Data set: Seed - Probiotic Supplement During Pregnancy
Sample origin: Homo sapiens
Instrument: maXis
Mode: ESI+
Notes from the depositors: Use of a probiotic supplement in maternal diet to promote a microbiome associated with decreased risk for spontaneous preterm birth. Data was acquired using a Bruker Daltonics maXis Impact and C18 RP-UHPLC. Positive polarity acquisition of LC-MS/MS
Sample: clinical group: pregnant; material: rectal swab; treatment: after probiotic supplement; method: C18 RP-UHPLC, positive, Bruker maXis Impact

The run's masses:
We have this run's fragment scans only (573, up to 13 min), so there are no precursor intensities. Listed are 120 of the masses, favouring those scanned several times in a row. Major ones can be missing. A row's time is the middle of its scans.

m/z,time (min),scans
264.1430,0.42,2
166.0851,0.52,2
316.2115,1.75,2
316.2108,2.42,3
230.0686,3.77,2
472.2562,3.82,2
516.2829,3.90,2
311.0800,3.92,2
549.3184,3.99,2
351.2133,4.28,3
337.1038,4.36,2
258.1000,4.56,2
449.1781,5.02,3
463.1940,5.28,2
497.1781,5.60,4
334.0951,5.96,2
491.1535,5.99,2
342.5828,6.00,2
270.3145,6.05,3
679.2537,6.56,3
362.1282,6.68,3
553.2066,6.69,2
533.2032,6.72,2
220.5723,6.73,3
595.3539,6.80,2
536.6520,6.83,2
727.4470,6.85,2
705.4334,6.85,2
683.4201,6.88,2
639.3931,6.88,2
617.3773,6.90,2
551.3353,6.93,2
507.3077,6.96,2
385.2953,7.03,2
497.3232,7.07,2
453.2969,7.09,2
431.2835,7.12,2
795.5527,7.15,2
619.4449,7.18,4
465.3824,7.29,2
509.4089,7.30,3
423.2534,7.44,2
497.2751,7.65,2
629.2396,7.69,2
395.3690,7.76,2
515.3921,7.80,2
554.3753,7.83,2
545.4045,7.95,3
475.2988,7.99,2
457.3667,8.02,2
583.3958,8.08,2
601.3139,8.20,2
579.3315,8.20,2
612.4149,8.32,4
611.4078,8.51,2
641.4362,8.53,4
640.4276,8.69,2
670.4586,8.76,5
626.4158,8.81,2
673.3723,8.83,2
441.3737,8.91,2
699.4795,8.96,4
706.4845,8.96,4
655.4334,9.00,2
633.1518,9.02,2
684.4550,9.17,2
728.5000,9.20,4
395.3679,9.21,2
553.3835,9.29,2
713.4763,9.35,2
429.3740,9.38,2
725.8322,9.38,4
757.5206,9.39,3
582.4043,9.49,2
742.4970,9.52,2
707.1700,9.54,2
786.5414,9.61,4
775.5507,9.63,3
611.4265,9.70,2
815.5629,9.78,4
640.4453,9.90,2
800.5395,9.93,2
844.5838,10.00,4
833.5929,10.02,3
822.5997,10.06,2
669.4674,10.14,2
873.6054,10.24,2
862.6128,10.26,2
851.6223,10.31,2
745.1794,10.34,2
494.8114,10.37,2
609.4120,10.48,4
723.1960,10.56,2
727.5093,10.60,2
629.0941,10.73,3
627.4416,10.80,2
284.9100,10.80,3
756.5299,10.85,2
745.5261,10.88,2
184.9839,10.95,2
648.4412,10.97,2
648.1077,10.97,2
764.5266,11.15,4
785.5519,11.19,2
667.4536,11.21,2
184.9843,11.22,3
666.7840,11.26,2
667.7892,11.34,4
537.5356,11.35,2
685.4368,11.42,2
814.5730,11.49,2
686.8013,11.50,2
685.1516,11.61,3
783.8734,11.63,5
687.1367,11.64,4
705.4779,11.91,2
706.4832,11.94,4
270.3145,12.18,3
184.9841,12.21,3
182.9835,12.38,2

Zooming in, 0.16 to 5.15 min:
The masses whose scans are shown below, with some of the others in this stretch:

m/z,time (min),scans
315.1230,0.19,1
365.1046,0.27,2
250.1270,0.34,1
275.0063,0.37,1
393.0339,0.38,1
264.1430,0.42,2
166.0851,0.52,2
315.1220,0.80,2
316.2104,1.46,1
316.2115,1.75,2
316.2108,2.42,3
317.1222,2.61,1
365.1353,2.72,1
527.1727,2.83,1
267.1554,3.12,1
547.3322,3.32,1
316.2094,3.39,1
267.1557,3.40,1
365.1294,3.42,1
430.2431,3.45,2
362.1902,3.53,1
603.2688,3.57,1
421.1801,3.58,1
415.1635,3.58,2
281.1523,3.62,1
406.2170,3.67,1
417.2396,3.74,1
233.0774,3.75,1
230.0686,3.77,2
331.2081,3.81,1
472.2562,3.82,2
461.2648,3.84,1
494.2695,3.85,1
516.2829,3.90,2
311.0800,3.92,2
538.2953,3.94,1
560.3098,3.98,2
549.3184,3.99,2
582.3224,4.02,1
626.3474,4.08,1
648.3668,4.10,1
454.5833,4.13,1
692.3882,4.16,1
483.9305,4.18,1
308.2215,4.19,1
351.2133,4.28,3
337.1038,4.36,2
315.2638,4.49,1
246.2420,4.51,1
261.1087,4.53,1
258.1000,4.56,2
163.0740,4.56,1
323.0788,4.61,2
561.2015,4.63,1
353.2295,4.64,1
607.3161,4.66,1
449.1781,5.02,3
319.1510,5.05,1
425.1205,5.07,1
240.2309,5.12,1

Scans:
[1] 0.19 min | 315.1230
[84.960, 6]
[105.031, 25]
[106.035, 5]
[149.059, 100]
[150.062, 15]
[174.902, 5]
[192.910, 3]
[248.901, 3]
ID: [M+H]+ of C18H18O5, probably Diethylene glycol dibenzoate, O=C(OCCOCCOC(=O)c1ccccc1)c1ccccc1. This scan alone may not settle the call.
Chance of each structure for C18H18O5 [M+H]+:
  Diethylene glycol dibenzoate, O=C(OCCOCCOC(=O)c1ccccc1)c1ccccc1, p=0.83
  none of these, p=0.17
Assigned peaks:
  149.059 C9H9O2+ (piece *CCOC(=O)c1ccccc1)

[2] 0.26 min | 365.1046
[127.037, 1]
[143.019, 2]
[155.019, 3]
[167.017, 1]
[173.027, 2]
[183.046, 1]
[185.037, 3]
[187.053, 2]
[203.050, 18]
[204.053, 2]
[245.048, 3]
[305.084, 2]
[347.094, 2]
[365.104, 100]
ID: Likely formula C12H22O11 ([M+Na]+, ion C12H22NaO11+).

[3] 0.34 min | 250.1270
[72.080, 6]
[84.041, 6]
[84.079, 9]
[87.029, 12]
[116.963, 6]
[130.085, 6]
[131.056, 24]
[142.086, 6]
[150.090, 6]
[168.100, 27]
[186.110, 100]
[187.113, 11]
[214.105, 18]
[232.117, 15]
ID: Tentative composition C10H20NO6+. This scan alone may not settle the call.

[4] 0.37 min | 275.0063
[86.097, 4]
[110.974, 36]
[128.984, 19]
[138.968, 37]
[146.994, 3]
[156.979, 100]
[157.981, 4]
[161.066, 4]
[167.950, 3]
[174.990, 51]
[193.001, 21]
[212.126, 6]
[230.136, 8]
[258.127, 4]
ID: Likely metal adduct ion.

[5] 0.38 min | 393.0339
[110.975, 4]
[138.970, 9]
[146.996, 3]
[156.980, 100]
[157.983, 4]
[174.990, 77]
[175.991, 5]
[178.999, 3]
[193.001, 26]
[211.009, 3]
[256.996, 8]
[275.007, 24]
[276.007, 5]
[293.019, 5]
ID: Tentative formulas, best first: C11H13N4O10S+ 0.10; C12H14N2O11P+ 0.08.

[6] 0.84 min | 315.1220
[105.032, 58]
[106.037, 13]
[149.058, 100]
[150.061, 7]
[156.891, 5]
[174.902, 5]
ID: [M+H]+ of C18H18O5, probably Diethylene glycol dibenzoate, O=C(OCCOCCOC(=O)c1ccccc1)c1ccccc1. This scan alone may not settle the call.
Chance of each structure for C18H18O5 [M+H]+:
  Diethylene glycol dibenzoate, O=C(OCCOCCOC(=O)c1ccccc1)c1ccccc1, p=0.81
  none of these, p=0.19
Assigned peaks:
  149.058 C9H9O2+ (piece *CCOC(=O)c1ccccc1)

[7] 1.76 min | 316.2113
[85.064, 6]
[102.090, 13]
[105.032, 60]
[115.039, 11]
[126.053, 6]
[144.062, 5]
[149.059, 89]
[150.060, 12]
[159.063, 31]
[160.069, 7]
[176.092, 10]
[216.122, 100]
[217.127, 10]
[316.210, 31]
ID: [M+H]+ of C16H29NO5; best candidate, uncertain: COC(=O)CCC(=O)OCCN1C(C)(C)CC(O)CC1(C)C. This scan alone may not settle the call.
Chance of each structure for C16H29NO5 [M+H]+:
  COC(=O)CCC(=O)OCCN1C(C)(C)CC(O)CC1(C)C, p=0.57
  C=C(CC(=O)OC)OOCCN1C(C)(C)CC(O)CC1(C)C, p=0.05
  COC(=O)CCC(=O)OCCN1C(C)(C)CCC(O)C1(C)C, p=0.03
  none of these, p=0.35
Assigned peaks:
  85.064 C5H9O+
  115.039 C5H7O3+
  126.053 C6H8NO2+
  149.059 C9H9O2+
  176.092 C7H14NO4+
  216.122 C10H18NO4+
  316.210 C16H30NO5+ precursor

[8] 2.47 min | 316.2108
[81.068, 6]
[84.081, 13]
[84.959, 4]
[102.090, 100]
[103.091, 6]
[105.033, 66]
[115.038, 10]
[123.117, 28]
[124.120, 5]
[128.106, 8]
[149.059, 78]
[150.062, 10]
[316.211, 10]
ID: Likely formula C16H29NO5 ([M+H]+, ion C16H30NO5+).
Chance of each structure for C16H29NO5 [M+H]+:
  COC(=O)CCC(=O)OCCN1C(C)(C)CC(O)CC1(C)C, p=0.21
  COC(=O)CCC(=O)OC1CC(C)(C)N(CCO)C(C)(C)C1 (in silico), p=0.06
  none of these, p=0.73
Assigned peaks:
  81.068 C6H9+
  84.081 C5H10N+
  102.090 C5H12NO+
  105.033 C7H5O+
  115.038 C5H7O3+
  123.117 C9H15+
  128.106 C7H14NO+
  149.059 C9H9O2+
  316.211 C16H30NO5+ precursor

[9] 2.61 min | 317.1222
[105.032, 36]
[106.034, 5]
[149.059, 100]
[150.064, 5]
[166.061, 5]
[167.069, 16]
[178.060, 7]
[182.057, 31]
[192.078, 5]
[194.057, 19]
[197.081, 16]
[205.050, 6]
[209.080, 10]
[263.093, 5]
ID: Likely formula C14H20O8 ([M+H]+, ion C14H21O8+). This scan alone may not settle the call.
Assigned peaks:
  105.032 C7H5O+
  149.059 C9H9O2+
  167.069 C9H11O3+
  197.081 C10H13O4+
  205.050 C11H9O4+
  209.080 C11H13O4+
  263.093 C14H15O5+

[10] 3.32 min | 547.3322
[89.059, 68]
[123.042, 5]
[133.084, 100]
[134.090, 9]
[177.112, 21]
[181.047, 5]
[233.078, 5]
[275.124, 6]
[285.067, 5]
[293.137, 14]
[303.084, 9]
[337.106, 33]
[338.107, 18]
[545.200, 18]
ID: Composition C24H51O13+; not identified further. This scan alone may not settle the call. Much of the strong signal is not assigned to this ion.

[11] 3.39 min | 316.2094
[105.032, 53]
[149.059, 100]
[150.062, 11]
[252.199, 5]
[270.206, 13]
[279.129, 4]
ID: Tentative composition C16H30NO5+. This scan alone may not settle the call.
Assigned peaks:
  105.032 C7H5O+
  149.059 C9H9O2+
  252.199 C15H26NO2+
  270.206 C15H28NO3+

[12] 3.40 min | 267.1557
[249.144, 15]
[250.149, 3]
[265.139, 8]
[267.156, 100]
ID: [M+Na]+ of C13H24O4; a weak lead is Brassylic acid, O=C(O)CCCCCCCCCCCC(=O)O or something close to it.
Chance of each structure for C13H24O4 [M+Na]+:
  Brassylic acid, O=C(O)CCCCCCCCCCCC(=O)O, p=0.41
  7-Megastigmene-3,5,6,9-tetraol, CC(O)C=CC1(O)C(C)(C)CC(O)CC1(C)O, p=0.03
  none of these, p=0.56
Assigned peaks:
  249.144 C13H22NaO3+
  267.156 C13H24NaO4+ precursor

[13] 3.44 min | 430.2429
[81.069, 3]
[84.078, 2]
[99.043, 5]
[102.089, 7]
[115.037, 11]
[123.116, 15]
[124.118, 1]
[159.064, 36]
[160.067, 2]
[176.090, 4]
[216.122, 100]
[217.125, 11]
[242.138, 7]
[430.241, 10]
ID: [M+H]+ of C21H35NO8, probably COC(=O)CCC(=O)OCCN1C(C)(C)CC(OC(=O)CCC(=O)OC)CC1(C)C.
Chance of each structure for C21H35NO8 [M+H]+:
  COC(=O)CCC(=O)OCCN1C(C)(C)CC(OC(=O)CCC(=O)OC)CC1(C)C, p=0.78
  none of these, p=0.22
Assigned peaks:
  99.043 C5H7O2+
  123.116 C9H15+
  159.064 C7H11O4+ (piece *CCOC(=O)CCC(=O)OC)
  216.122 C10H18NO4+
  242.138 C12H20NO4+
  430.241 C21H36NO8+ precursor

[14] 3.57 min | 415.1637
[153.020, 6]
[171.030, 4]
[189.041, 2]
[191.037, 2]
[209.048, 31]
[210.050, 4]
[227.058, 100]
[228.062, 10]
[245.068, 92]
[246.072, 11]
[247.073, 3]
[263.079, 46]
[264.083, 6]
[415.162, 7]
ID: Reads as calcium adduct ion (CaC18H31O8+). This scan alone may not settle the call.

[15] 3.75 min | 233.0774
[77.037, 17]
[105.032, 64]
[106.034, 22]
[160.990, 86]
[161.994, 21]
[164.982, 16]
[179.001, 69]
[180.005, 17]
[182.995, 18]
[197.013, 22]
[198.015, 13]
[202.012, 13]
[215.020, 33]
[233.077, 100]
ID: Composition C11H14NaO4+; not identified further. Much of the strong signal is not assigned to this ion.

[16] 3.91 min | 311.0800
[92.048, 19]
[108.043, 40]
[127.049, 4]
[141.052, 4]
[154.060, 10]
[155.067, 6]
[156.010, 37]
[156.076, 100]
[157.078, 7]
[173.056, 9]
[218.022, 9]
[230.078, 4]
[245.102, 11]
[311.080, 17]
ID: [M+H]+ of C12H14N4O4S, probably Sulfadimethoxine, COc1cc(NS(=O)(=O)c2ccc(N)cc2)nc(OC)n1.
Chance of each structure for C12H14N4O4S [M+H]+:
  Sulfadimethoxine, COc1cc(NS(=O)(=O)c2ccc(N)cc2)nc(OC)n1, p=0.79
  sulphamoprine, COc1cc(OC)nc(NS(=O)(=O)c2ccc(N)cc2)n1, p=0.09
  Sulfadoxine, COc1ncnc(NS(=O)(=O)c2ccc(N)cc2)c1OC, p=0.05
  none of these, p=0.07
Assigned peaks:
  92.048 C6H6N+ (piece *c1ccc(N)cc1)
  127.049 C5H7N2O2+
  154.060 C6H8N3O2+ (piece *Nc1cc(OC)nc(OC)n1)
  156.076 C6H10N3O2+ (piece *Nc1cc(OC)nc(OC)n1)
  173.056 C6H9N2O4+
  245.102 C12H13N4O2+
  311.080 C12H15N4O4S+ precursor

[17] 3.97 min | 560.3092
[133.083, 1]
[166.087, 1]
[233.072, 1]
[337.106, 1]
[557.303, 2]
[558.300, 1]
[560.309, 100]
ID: Tentative composition C27H46NO11+. This scan alone may not settle the call.

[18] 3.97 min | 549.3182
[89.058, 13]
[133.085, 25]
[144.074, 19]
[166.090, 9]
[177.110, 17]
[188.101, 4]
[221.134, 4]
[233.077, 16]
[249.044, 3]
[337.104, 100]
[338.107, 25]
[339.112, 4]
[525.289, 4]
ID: Tentative composition C23H49O14+. This scan alone may not settle the call. Much of the strong signal is not assigned to this ion.

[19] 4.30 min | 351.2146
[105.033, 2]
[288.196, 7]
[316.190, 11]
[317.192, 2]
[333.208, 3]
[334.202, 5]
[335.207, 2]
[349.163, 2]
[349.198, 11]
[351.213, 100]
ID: Tentative composition C18H32NaO5+.

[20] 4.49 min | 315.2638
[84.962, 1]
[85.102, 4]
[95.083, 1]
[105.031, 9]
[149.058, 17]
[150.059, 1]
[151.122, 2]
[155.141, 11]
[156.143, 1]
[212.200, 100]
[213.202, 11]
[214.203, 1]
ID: [M+H]+ of C17H34N2O3; best candidate, uncertain: 2-[3-(decanoylamino)propyl-dimethylazaniumyl]acetate, CCCCCCCCCC(=O)NCCC[N+](C)(C)CC(=O)[O-].
Chance of each structure for C17H34N2O3 [M+H]+:
  2-[3-(decanoylamino)propyl-dimethylazaniumyl]acetate, CCCCCCCCCC(=O)NCCC[N+](C)(C)CC(=O)[O-], p=0.52
  none of these, p=0.48
Assigned peaks:
  85.102 C6H13+
  105.031 C2H5N2O3+
  149.058 C9H9O2+
  212.200 C13H26NO+

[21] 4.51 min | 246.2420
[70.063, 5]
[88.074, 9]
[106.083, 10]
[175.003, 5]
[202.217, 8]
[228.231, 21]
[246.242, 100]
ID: Composition C14H32NO2+; not identified further. This scan alone may not settle the call.
Assigned peaks:
  202.217 C12H28NO+
  228.231 C14H30NO+
  246.242 C14H32NO2+ precursor

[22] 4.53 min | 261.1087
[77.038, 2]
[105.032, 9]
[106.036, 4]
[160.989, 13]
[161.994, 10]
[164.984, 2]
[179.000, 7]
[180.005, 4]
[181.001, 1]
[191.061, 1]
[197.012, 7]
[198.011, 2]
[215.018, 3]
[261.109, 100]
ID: Reads as calcium adduct ion (CaC10H23NO2S+).

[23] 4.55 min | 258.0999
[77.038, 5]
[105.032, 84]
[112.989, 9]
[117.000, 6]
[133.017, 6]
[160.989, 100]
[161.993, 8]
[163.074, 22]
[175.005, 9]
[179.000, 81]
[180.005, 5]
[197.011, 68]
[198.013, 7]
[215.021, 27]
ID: Likely metal adduct ion.

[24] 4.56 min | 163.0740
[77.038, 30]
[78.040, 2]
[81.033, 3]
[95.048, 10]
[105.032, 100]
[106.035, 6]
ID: Tentative composition C10H11O2+. This scan alone may not settle the call.
Chance of each structure:
  Benzoylacetone, CC(=O)CC(=O)c1ccccc1 as [M+H]+, p=0.25
  2-hydroxypropyl benzoate, CC(O)COC(=O)c1ccccc1 as [M+H-H2O]+, p=0.04
  Allyl benzoate, C=CCOC(=O)c1ccccc1 as [M+H]+, p=0.03
  none of these, p=0.68
Assigned peaks:
  77.038 C6H5+
  95.048 C6H7O+
  105.032 C7H5O+

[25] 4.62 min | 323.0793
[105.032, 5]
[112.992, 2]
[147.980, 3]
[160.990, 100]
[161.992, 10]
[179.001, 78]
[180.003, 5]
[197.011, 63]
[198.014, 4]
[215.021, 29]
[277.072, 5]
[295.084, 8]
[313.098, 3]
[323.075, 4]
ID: Likely metal adduct ion.

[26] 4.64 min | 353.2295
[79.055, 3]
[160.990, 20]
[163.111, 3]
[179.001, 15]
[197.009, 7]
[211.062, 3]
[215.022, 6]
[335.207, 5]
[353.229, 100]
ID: Tentative composition C18H34NaO5+. This scan alone may not settle the call.

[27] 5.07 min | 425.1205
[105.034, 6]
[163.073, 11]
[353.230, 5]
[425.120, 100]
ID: Tentative composition C21H22NaO8+.
Assigned peaks:
  105.034 C7H5O+
  163.073 C8H12NaO2+
  425.120 C21H22NaO8+ precursor

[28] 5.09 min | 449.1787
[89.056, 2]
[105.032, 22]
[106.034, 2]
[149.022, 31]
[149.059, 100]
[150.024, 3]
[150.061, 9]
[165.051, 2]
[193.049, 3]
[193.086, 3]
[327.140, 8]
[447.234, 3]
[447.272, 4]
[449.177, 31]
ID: Tentative composition C21H30NaO9+. This scan alone may not settle the call.
Assigned peaks:
  327.140 C14H24NaO7+
  449.177 C21H30NaO9+ precursor

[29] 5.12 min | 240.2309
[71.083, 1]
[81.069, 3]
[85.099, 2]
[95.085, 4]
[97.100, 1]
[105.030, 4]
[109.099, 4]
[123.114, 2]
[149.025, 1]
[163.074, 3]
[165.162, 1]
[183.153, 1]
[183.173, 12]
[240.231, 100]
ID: Composition C15H30NO+; not identified further. This scan alone may not settle the call.
Assigned peaks:
  81.069 C6H9+
  95.085 C7H11+
  97.100 C7H13+
  165.162 C12H21+
  183.173 C12H23O+
  240.231 C15H30NO+ precursor

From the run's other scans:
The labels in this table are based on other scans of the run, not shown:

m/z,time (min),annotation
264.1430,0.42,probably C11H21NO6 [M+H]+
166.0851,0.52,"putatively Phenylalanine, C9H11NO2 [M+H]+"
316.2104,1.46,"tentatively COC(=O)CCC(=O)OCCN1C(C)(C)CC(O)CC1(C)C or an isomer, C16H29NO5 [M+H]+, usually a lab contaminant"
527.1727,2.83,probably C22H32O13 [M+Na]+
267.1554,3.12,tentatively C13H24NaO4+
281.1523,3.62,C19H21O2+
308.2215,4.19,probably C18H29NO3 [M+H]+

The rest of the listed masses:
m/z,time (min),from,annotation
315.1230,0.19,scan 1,"likely Diethylene glycol dibenzoate, C18H18O5 [M+H]+, usually a lab contaminant"
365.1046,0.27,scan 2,probably C12H22O11 [M+Na]+
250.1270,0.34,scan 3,tentatively C10H20NO6+
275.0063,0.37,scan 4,probably a metal adduct ion
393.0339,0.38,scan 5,no label
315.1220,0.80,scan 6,"likely Diethylene glycol dibenzoate, C18H18O5 [M+H]+, usually a lab contaminant"
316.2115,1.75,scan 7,"tentatively COC(=O)CCC(=O)OCCN1C(C)(C)CC(O)CC1(C)C, C16H29NO5 [M+H]+, usually a lab contaminant"
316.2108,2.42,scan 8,probably C16H29NO5 [M+H]+
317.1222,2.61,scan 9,probably C14H20O8 [M+H]+
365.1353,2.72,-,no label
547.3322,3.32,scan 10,probably C24H51O13+ (the spectrum may be mixed)
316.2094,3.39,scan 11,tentatively C16H30NO5+
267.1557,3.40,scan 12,"tentatively Brassylic acid or an isomer, C13H24O4 [M+Na]+, usually a lab contaminant"
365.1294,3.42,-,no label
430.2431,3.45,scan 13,"likely COC(=O)CCC(=O)OCCN1C(C)(C)CC(OC(=O)CCC(=O)OC)CC1(C)C, C21H35NO8 [M+H]+, usually a lab contaminant"
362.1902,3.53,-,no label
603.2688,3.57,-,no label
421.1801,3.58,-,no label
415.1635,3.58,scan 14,probably a calcium adduct ion
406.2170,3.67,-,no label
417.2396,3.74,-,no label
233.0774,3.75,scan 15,probably C11H14NaO4+ (the spectrum may be mixed)
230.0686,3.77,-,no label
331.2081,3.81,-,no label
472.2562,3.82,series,"probably an ethoxylated polymer, in a series with steps of C2H4O"
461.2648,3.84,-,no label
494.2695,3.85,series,"probably an ethoxylated polymer, in a series with steps of C2H4O"
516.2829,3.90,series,"probably an ethoxylated polymer, in a series with steps of C2H4O"
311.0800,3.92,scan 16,"likely Sulfadimethoxine, C12H14N4O4S [M+H]+, often an added standard"
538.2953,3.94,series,"probably an ethoxylated polymer, in a series with steps of C2H4O"
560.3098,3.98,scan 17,"tentatively C27H46NO11+, in a PEG-type series, so probably a contaminant"
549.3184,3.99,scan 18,tentatively C23H49O14+ (the spectrum may be mixed)
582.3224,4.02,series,"probably an ethoxylated polymer, in a series with steps of C2H4O"
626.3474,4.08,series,"probably an ethoxylated polymer, in a series with steps of C2H4O"
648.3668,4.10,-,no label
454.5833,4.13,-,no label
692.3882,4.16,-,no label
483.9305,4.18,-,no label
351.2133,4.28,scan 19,tentatively C18H32NaO5+
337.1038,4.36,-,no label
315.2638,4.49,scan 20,"tentatively 2-[3-(decanoylamino)propyl-dimethylazaniumyl]acetate, C17H34N2O3 [M+H]+, usually a lab contaminant"
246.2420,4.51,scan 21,probably C14H32NO2+
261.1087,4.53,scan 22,probably a calcium adduct ion
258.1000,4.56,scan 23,probably a metal adduct ion
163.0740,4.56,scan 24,tentatively C10H11O2+
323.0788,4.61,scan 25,probably a metal adduct ion
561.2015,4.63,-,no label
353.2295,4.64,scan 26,tentatively C18H34NaO5+
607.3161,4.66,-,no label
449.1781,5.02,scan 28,tentatively C21H30NaO9+
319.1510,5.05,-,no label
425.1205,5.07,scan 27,tentatively C21H22NaO8+
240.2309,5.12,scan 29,probably C15H30NO+